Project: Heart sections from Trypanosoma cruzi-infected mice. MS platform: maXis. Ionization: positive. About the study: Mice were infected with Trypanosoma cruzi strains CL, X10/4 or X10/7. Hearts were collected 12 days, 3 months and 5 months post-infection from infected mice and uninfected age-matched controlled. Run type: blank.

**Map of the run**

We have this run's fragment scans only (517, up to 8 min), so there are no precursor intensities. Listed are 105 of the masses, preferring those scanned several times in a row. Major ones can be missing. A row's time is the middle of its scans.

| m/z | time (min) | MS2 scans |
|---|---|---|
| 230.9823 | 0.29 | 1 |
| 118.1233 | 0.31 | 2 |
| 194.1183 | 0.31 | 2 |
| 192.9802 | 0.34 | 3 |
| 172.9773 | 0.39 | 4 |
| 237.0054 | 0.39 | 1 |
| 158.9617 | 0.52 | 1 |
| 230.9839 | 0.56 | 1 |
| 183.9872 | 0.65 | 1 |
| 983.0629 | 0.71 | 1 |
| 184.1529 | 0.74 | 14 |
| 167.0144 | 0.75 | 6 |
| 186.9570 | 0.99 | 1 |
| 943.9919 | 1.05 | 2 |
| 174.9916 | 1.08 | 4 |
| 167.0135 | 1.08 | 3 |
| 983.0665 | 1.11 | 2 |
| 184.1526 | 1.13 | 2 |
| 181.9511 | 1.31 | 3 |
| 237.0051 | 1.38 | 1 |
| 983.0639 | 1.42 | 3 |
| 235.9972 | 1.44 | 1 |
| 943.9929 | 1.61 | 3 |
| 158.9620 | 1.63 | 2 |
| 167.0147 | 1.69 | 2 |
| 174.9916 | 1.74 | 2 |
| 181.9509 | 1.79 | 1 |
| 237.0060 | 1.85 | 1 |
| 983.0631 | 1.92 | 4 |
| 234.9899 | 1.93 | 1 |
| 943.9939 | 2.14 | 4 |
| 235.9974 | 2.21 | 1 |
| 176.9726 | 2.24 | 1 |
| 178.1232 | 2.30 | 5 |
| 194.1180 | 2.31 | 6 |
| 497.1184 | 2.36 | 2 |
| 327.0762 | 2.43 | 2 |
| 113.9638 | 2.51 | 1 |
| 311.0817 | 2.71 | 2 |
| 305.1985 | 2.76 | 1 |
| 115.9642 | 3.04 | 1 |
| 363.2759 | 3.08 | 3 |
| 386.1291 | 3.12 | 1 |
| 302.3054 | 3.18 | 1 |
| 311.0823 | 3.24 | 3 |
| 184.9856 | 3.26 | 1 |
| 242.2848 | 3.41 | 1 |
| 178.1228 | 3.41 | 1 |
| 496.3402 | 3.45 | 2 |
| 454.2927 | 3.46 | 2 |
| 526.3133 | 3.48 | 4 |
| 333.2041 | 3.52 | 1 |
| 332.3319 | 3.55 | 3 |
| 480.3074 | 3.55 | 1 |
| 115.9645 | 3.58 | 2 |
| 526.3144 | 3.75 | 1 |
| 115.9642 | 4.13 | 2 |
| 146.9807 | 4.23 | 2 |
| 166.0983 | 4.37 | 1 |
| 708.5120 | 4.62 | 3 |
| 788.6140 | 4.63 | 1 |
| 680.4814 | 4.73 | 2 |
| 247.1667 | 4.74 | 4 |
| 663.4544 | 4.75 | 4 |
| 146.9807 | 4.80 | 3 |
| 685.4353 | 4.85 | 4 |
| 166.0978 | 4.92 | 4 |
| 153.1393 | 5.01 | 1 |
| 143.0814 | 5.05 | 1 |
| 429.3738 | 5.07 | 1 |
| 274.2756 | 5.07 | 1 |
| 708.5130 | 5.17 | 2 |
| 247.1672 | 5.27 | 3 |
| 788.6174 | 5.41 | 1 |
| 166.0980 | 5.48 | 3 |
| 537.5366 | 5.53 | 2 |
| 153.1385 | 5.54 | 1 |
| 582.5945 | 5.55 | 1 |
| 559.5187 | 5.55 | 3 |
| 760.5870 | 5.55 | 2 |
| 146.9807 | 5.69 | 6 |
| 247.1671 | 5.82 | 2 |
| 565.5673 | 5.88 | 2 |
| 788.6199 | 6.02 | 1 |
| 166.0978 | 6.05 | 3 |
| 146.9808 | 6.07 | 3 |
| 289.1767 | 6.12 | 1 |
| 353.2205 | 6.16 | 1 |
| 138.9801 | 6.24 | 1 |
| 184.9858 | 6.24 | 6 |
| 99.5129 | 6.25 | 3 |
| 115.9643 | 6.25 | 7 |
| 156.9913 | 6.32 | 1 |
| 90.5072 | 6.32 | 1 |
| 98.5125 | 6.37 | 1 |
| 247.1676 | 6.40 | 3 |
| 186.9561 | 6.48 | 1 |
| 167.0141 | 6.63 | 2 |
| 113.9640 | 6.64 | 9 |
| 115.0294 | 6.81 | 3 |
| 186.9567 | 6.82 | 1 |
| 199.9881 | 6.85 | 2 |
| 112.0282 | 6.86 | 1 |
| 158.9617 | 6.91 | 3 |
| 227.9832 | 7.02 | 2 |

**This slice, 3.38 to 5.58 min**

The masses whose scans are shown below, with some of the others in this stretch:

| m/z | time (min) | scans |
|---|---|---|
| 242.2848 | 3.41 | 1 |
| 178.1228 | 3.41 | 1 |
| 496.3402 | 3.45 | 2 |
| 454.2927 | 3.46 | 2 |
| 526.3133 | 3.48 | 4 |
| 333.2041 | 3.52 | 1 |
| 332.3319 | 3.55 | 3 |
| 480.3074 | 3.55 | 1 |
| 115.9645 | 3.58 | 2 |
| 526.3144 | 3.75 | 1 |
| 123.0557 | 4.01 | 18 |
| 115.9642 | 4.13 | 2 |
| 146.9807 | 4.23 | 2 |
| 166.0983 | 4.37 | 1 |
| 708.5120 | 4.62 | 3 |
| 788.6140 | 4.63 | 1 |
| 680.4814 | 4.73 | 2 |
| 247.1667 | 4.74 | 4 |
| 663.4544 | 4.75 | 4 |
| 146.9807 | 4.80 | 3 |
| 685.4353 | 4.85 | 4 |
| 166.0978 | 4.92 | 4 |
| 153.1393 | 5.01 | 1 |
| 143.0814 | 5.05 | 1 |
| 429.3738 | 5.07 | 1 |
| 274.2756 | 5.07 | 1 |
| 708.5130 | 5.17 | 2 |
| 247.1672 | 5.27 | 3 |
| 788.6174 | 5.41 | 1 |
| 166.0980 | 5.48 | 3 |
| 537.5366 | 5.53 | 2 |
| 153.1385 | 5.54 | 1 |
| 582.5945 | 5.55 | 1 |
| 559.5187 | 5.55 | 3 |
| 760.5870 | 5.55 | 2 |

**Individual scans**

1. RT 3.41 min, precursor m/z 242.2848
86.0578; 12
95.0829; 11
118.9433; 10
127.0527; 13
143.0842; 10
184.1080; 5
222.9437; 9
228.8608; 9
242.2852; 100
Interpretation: Ion formula probably C16H36N+.

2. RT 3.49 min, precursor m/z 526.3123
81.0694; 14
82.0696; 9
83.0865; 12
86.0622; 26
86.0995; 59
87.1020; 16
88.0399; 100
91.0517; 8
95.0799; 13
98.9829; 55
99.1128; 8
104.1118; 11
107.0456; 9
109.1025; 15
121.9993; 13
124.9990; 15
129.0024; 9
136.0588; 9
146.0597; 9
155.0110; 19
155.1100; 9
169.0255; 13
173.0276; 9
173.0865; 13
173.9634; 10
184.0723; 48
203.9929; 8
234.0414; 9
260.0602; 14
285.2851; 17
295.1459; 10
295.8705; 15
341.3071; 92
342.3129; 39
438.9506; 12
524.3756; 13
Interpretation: A weak lead: LPS 18:0, C24H48NO9P, [M+H]+. (p = 0.58).
Fragment ions:
  81.0694 C6H9+
  83.0865 C6H11+
  88.0399 C3H6NO2+
  98.9829 H4O4P+
  109.1025 C8H13+
  121.9993 C2H5NO3P+
  124.9990 C2H6O4P+
  146.0597 C9H8NO+
  155.0110 C3H8O5P+
  169.0255 C4H10O5P+
  184.0723 C5H15NO4P+
  341.3071 C21H41O3+ (loss of C3H8NO6P)

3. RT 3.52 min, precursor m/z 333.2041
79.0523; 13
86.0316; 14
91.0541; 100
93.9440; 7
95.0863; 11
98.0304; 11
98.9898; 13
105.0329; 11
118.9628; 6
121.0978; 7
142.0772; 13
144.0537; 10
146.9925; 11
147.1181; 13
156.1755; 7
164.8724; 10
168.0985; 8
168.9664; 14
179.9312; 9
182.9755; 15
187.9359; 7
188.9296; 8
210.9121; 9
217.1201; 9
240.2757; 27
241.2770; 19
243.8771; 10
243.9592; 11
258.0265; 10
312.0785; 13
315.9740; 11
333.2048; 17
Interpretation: The ion is C20H29O4+. This scan alone may not settle the call.

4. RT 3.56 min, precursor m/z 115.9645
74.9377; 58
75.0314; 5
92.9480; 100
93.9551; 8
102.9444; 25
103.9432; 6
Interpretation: Likely inorganic or metal-containing ion. (p = 0.80)

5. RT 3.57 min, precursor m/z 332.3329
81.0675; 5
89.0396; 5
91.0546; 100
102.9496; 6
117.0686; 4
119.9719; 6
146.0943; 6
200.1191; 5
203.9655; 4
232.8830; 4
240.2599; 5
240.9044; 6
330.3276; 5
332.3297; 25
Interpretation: Likely Benzyl-dimethyl-tetradecylammonium, CCCCCCCCCCCCCC[N+](C)(C)Cc1ccccc1 or a close isomer (C23H42N, [M]+). This scan alone may not settle the call. (p = 0.88).
Fragment ions:
  89.0396 C7H5+
  91.0546 C7H7+
  117.0686 C9H9+
  332.3297 C23H42N+ precursor

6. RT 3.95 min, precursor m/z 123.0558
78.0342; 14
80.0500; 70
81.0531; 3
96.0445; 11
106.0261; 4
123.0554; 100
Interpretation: [M+H]+ of C6H6N2O, probably Nicotinamide, NC(=O)c1cccnc1. (p = 0.90).
Fragment ions:
  78.0342 C5H4N+ (loss of CH3NO)
  80.0500 C5H6N+ (loss of HNCO)
  96.0445 C5H6NO+ (loss of HCN)
  123.0554 C6H7N2O+ precursor
Ranked candidates for C6H6N2O [M+H]+:
  Nicotinamide, NC(=O)c1cccnc1: 0.90
  something else: 0.10

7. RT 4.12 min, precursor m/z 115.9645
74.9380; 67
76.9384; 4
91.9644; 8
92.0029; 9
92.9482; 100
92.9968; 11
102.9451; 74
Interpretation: Likely inorganic or metal-containing ion. (p = 0.80)

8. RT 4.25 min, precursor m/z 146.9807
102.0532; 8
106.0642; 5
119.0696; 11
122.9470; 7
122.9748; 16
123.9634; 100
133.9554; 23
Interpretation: Likely inorganic or metal-containing ion. (p = 0.80)

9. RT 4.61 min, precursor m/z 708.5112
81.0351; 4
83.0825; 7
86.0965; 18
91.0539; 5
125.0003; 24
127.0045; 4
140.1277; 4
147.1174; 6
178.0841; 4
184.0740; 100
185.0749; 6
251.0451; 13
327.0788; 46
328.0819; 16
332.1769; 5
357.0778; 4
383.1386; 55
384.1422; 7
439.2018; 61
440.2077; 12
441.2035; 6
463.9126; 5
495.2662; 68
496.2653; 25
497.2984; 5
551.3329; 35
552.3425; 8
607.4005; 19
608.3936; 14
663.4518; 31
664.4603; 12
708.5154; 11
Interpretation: Neutral losses: C2H7N to 663.4518. Small ions: 147.1174 C11H15+, 86.0965 C5H12N+.

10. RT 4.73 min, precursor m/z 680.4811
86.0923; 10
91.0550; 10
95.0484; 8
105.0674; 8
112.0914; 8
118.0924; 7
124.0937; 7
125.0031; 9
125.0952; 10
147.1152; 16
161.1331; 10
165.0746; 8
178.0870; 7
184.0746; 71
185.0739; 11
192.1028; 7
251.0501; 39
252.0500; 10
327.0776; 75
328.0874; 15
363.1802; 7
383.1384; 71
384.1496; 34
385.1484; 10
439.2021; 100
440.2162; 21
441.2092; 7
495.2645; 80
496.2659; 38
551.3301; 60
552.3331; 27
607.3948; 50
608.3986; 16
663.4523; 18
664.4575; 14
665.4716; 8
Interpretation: Ion formula probably C42H67NO4P+. (p = 0.85).
Fragment ions:
  91.0550 C7H7+
  95.0484 C6H7O+
  125.0952 C8H13O+
  161.1331 C12H17+
  383.1384 C22H24O4P+
  439.2021 C26H32O4P+
  495.2645 C30H40O4P+ (loss of C12H27N)
  551.3301 C34H48O4P+ (loss of C8H19N)
  607.3948 C38H56O4P+ (loss of C4H11N)
  663.4523 C42H64O4P+ (loss of NH3)

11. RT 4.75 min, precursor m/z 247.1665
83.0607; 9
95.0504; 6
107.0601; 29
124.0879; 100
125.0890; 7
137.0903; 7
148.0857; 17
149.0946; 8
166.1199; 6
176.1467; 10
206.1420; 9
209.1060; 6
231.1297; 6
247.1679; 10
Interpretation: Ion formula probably C12H19N6+. (p = 0.74).
Fragment ions:
  83.0607 C4H7N2+ (loss of C8H12N4)
  107.0601 C6H7N2+ (loss of C6H12N4)
  124.0879 C6H10N3+ (loss of C6H9N3)
  148.0857 C8H10N3+ (loss of C4H9N3)
  206.1420 C10H16N5+ (loss of C2H3N)
  247.1679 C12H19N6+ precursor

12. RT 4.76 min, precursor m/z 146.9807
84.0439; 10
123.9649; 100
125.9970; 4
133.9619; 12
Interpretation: Likely inorganic or metal-containing ion. (p = 0.80)

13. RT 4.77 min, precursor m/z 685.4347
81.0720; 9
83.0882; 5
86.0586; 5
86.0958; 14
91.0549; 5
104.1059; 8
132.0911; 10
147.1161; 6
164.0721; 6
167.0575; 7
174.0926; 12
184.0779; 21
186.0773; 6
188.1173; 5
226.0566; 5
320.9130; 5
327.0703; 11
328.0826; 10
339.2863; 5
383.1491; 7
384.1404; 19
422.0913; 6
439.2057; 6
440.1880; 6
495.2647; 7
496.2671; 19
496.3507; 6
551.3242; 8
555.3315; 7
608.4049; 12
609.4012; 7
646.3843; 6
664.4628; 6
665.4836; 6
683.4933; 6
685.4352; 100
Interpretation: Small ions: 104.1059 C5H14NO+, 91.0549 C7H7+, 86.0958 C5H12N+, 86.0586 C4H8NO+.

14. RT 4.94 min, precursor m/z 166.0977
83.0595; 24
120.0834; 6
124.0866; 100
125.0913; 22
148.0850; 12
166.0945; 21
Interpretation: Likely formula C8H11N3O ([M+H]+, ion C8H12N3O+). This scan alone may not settle the call. (p = 0.93).
Fragment ions:
  83.0595 C4H7N2+ (loss of C4H5NO)
  124.0866 C6H10N3+ (loss of C2H2O)

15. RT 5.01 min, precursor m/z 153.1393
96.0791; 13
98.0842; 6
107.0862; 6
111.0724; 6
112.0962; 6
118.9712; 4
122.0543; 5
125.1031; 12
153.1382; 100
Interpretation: The ion is C9H17N2+. This scan alone may not settle the call.

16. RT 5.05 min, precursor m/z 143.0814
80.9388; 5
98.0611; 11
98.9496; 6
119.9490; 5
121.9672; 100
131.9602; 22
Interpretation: Ion formula probably C6H11N2O2+. This scan alone may not settle the call. Much of the strong signal is not assigned to this ion.

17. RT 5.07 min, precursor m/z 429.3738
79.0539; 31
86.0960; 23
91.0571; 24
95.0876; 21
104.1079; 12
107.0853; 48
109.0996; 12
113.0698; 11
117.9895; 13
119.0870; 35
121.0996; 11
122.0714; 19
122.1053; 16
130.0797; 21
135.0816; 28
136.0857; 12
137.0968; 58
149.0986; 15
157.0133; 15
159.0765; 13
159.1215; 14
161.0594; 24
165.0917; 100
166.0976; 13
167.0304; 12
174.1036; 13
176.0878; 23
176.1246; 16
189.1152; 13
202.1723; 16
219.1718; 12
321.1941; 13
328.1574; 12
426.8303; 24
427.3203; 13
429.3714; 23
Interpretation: Small ions: 104.1079 C5H14NO+, 86.0960 C5H12N+.

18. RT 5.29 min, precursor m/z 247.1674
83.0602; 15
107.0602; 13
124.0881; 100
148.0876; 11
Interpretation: Ion formula probably C12H19N6+. (p = 0.74).
Fragment ions:
  83.0602 C4H7N2+ (loss of C8H12N4)
  107.0602 C6H7N2+ (loss of C6H12N4)
  124.0881 C6H10N3+ (loss of C6H9N3)
  148.0876 C8H10N3+ (loss of C4H9N3)

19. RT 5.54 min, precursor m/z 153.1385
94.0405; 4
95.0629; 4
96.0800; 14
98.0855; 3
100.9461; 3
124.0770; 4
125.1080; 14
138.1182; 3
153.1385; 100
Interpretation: The ion is C9H17N2+. This scan alone may not settle the call. (p = 0.98).
Fragment ions:
  96.0800 C6H10N+ (loss of C3H7N)
  125.1080 C7H13N2+ (loss of C2H4)
  153.1385 C9H17N2+ precursor

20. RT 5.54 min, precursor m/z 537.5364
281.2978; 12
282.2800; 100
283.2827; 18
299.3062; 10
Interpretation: [M+H]+ of C34H68N2O2; a weak lead is N-[2-(hexadecanoylamino)ethyl]hexadecanamide, CCCCCCCCCCCCCCCC(=O)NCCNC(=O)CCCCCCCCCCCCCCC or something close to it. (p = 0.68).
Fragment ions:
  281.2978 C18H37N2+
  282.2800 C18H36NO+
  299.3062 C18H39N2O+

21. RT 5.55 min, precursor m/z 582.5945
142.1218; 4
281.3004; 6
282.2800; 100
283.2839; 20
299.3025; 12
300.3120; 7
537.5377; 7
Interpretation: Ion formula probably C36H76N3O2+. (p = 0.51).
Fragment ions:
  142.1218 C8H16NO+
  282.2800 C18H36NO+
  537.5377 C34H69N2O2+ (loss of C2H7N)
Ranked candidates for C36H72N2O2 [M+NH4]+:
  N-[2-(hexadecanoylamino)ethyl]octadecanamide, CCCCCCCCCCCCCCCCCC(=O)NCCNC(=O)CCCCCCCCCCCCCCC: 0.43
  something else: 0.57

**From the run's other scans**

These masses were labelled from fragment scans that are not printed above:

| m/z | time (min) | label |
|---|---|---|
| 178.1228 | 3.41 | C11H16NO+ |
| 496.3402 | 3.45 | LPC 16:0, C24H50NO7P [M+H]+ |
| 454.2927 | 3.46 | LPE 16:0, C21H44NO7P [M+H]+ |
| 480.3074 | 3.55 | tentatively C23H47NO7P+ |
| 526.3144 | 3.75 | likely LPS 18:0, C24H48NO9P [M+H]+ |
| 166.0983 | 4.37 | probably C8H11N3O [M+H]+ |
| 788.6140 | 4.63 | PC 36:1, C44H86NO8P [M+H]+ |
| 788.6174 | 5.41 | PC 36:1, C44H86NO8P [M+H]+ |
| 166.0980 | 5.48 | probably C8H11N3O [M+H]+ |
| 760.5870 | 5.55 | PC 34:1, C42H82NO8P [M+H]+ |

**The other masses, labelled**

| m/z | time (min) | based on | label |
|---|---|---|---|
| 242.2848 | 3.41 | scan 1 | tentatively C16H36N+ |
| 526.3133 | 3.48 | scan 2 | tentatively LPS 18:0, C24H48NO9P [M+H]+ |
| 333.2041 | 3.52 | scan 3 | probably C20H29O4+ |
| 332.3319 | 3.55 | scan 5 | likely Benzyl-dimethyl-tetradecylammonium or an isomer, C23H42N [M]+, usually a lab contaminant |
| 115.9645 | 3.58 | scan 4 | probably an inorganic or metal-containing ion |
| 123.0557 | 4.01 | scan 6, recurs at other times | likely Nicotinamide, C6H6N2O [M+H]+ (perhaps background, or a peak's tail) |
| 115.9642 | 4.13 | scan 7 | probably an inorganic or metal-containing ion |
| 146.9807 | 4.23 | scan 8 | probably an inorganic or metal-containing ion |
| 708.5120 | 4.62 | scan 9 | unlabelled |
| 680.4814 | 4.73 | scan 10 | tentatively C42H67NO4P+ |
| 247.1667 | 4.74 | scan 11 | tentatively C12H19N6+ |
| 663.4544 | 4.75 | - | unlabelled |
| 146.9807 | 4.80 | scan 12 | probably an inorganic or metal-containing ion |
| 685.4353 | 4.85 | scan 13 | unlabelled |
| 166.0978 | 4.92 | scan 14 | probably C8H11N3O [M+H]+ |
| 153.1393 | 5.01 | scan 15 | probably C9H17N2+ |
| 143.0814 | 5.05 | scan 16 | tentatively C6H11N2O2+ (the spectrum may be mixed) |
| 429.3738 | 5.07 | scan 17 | unlabelled |
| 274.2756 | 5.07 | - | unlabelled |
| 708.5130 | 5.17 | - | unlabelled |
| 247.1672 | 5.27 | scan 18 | tentatively C12H19N6+ |
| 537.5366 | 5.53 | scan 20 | tentatively N-[2-(hexadecanoylamino)ethyl]hexadecanamide or an isomer, C34H68N2O2 [M+H]+, usually a lab contaminant |
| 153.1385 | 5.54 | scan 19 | probably C9H17N2+ |
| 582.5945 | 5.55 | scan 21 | tentatively C36H76N3O2+ |
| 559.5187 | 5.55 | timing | probably [M+Na]+ of the molecule that gives 537.5366 (tentatively N-[2-(hexadecanoylamino)ethyl]hexadecanamide or an isomer), usually a lab contaminant |

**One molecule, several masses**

- At 5.53 min, 2 masses probably come from one molecule, tentatively N-[2-(hexadecanoylamino)ethyl]hexadecanamide or an isomer (C34H68N2O2), usually a lab contaminant: 537.5366 [M+H]+ and 559.5187 [M+Na]+.